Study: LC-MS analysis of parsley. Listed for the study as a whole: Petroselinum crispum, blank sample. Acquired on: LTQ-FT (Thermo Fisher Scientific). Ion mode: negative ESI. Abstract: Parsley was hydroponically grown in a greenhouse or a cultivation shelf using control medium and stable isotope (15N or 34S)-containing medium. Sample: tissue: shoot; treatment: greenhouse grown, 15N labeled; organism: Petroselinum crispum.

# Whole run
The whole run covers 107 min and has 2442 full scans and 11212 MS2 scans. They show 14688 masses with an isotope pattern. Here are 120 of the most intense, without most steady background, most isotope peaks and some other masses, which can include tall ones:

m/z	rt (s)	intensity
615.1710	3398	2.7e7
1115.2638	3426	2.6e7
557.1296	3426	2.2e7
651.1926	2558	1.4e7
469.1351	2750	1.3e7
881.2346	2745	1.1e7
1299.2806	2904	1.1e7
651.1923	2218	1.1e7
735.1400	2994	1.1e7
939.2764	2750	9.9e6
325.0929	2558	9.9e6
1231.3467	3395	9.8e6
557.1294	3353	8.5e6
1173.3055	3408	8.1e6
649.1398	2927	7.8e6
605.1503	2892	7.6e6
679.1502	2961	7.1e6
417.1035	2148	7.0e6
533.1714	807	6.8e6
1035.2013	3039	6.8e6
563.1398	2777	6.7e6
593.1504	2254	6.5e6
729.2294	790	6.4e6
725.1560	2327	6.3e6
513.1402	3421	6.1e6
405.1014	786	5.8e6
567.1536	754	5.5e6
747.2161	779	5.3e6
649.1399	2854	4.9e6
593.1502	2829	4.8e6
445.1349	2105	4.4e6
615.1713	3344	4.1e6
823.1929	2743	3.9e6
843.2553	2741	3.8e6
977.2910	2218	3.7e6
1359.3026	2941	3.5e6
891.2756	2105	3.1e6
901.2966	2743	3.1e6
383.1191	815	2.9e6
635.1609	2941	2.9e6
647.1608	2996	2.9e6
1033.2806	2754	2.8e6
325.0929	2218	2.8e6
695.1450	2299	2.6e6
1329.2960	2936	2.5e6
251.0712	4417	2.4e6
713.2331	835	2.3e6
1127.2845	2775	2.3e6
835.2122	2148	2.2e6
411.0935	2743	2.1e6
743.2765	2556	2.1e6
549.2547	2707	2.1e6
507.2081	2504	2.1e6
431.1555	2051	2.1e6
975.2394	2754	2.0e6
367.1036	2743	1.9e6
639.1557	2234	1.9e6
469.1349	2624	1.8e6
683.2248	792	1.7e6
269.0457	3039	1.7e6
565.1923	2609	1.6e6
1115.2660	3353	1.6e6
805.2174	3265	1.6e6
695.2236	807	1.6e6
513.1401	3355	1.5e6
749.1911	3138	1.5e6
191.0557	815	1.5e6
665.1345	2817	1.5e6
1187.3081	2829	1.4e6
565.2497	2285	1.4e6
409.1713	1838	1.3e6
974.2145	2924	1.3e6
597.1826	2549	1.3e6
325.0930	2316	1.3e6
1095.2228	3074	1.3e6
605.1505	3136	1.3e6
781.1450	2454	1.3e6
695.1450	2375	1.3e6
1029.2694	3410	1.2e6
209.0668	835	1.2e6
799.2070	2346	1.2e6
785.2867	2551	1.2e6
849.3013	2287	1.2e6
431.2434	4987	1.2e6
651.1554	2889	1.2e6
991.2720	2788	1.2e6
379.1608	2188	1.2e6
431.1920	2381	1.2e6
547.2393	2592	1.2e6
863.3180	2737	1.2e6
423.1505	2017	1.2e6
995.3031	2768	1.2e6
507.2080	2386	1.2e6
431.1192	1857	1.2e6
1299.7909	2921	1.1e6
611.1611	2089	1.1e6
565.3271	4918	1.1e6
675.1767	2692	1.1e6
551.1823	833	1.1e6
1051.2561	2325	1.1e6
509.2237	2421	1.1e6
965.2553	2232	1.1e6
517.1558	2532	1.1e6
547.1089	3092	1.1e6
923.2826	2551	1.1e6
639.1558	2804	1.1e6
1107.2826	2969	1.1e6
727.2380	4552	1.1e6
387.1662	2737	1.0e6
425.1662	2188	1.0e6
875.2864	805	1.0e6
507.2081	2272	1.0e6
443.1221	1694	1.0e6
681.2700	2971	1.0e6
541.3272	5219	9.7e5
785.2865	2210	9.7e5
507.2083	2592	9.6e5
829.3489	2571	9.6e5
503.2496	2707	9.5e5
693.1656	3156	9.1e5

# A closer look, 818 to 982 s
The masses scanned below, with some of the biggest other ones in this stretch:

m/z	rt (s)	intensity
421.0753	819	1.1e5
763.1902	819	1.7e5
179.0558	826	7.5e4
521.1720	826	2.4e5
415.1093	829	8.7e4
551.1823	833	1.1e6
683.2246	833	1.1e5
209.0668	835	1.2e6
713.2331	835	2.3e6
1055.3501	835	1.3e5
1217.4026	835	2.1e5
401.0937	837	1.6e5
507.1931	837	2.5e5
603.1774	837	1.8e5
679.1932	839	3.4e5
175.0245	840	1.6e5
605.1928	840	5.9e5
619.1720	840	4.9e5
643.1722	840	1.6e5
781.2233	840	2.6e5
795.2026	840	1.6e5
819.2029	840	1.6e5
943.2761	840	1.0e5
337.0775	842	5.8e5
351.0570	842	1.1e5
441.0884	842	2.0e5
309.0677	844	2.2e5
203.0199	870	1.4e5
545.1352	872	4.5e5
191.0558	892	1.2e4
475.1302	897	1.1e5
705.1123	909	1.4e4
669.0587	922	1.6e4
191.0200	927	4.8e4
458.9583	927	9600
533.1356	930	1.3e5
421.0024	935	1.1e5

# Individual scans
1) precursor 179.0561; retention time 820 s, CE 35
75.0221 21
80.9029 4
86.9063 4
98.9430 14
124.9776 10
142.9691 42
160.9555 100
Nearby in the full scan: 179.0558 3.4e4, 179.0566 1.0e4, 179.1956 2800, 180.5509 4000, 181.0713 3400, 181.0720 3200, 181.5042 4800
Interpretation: Ion formula probably C6H11O6-. Some main peaks are unassigned, so the spectrum may be mixed.

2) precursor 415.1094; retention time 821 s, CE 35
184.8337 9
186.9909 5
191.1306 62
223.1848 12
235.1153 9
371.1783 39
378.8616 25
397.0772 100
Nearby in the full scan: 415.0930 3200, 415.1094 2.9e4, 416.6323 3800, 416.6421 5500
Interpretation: Tentatively Amosulalol, COc1ccccc1OCCNCC(O)c1ccc(C)c(S(N)(=O)=O)c1 (C18H24N2O5S, [M+Cl]-). (p = 0.56).
Peaks:
186.9909 C6H4ClN2O3-
191.1306 C12H17NO-•
235.1153 C14H19OS-
397.0772 C18H20ClNO5S-•
Structure candidates for C18H24N2O5S [M+Cl]-, most likely first:
Amosulalol, COc1ccccc1OCCNCC(O)c1ccc(C)c(S(N)(=O)=O)c1: 56%
something else: 44%

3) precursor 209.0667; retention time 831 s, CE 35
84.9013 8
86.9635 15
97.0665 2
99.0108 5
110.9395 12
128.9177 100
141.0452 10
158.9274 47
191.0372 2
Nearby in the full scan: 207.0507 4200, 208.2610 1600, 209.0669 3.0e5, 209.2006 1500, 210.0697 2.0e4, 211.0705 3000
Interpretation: Ion formula probably C7H13O7-. Some main peaks are unassigned, so the spectrum may be mixed.

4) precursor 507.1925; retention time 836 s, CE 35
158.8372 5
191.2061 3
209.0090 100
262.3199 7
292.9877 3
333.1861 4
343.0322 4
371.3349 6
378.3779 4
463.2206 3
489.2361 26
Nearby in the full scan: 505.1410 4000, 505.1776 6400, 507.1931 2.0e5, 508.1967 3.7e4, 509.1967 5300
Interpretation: Ion formula probably C18H35O16-. (p = 0.58).
Peaks:
209.0090 C9H5O6-

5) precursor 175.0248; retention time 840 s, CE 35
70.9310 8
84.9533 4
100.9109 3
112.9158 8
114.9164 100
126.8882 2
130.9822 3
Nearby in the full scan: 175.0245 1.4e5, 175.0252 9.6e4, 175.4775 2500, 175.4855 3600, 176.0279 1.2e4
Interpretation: Ion formula probably C6H7O6-. A better scan would help confirm this. Some main peaks are unassigned, so the spectrum may be mixed.

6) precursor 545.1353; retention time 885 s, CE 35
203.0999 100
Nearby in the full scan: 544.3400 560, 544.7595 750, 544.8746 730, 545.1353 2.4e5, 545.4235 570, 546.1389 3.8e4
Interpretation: Tentative formulas, best first: C30H26O8P-, score 0.40.

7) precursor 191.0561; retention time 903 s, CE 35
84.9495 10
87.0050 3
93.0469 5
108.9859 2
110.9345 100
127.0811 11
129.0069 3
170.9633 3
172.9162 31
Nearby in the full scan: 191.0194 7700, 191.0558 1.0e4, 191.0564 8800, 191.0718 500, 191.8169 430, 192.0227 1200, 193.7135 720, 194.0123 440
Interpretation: Ion formula probably C7H11O6-. A better scan would help confirm this. Some main peaks are unassigned, so the spectrum may be mixed. The spectrum may be mixed.

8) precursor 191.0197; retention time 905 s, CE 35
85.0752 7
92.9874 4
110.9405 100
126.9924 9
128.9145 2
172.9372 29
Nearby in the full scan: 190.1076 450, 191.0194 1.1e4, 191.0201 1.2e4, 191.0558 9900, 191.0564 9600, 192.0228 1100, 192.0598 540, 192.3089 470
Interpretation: Ion formula probably C6H7O7-. A better scan would help confirm this. Some main peaks are unassigned, so the spectrum may be mixed. The spectrum may be mixed.

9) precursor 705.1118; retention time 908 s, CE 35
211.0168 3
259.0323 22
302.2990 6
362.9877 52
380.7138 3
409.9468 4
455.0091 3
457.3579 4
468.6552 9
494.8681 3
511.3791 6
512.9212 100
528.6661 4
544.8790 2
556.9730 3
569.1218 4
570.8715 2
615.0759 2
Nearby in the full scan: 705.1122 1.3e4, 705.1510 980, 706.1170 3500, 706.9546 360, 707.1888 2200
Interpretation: Tentative formulas, best first: C28H32BrF2N2O12-, score 0.50.

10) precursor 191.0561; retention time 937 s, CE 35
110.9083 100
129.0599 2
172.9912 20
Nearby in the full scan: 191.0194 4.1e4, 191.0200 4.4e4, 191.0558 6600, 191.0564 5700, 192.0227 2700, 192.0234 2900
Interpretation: Ion formula C7H11O6-; adduct and structure open. A better scan would help confirm this. Some main peaks are unassigned, so the spectrum may be mixed. The spectrum may be mixed.

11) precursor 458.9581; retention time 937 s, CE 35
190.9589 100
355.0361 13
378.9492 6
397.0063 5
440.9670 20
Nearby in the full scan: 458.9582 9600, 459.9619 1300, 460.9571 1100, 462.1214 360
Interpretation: Reads as inorganic or metal-containing ion. (p = 0.65)

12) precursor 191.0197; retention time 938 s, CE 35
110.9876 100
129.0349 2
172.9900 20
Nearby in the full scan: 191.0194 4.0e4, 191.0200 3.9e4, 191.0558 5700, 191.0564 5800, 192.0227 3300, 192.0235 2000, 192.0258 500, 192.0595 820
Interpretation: Ion formula probably C6H7O7-. A better scan would help confirm this. Some main peaks are unassigned, so the spectrum may be mixed. The spectrum may be mixed.

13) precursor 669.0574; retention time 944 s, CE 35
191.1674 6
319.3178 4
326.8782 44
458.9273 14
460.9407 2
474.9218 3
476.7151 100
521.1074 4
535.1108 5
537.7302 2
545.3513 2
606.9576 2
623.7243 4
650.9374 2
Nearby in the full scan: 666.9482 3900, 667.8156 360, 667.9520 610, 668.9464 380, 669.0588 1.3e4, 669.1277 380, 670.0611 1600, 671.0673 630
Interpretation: Reads as inorganic or metal-containing ion. (p = 0.65)

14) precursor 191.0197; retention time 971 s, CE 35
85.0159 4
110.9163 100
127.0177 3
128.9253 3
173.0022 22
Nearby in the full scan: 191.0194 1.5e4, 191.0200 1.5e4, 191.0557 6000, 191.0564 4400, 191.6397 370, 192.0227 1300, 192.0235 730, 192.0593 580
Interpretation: Ion formula probably C6H7O7-. Some main peaks are unassigned, so the spectrum may be mixed. The spectrum may be mixed.

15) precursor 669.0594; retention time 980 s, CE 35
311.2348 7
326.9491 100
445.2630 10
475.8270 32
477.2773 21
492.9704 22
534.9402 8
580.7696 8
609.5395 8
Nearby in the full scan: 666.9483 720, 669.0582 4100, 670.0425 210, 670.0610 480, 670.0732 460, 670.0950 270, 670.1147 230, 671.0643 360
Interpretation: Reads as inorganic or metal-containing ion. (p = 0.65)

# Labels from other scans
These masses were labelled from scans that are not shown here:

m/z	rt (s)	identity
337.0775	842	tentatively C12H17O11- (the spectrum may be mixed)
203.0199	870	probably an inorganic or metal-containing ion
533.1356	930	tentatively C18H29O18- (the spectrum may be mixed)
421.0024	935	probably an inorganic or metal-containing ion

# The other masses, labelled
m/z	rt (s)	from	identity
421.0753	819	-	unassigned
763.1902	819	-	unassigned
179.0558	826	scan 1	tentatively C6H11O6- (the spectrum may be mixed)
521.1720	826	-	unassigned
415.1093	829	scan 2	tentatively Amosulalol, C18H24N2O5S [M+Cl]-
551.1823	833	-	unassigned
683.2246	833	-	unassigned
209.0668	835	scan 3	tentatively C7H13O7- (the spectrum may be mixed)
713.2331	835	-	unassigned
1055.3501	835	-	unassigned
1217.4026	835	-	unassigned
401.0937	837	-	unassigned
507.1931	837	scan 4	tentatively C18H35O16-
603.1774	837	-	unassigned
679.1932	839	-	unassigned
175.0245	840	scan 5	tentatively C6H7O6- (the spectrum may be mixed)
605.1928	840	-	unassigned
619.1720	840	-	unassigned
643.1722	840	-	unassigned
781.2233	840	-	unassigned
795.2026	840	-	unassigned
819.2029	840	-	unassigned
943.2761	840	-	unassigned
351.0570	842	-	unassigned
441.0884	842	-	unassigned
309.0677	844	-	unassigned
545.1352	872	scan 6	unassigned
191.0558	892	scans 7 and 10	tentatively C7H11O6- (the spectrum may be mixed)
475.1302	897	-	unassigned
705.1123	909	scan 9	unassigned
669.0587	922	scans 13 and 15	probably an inorganic or metal-containing ion
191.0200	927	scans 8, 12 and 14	tentatively C6H7O7- (the spectrum may be mixed)
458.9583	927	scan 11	probably an inorganic or metal-containing ion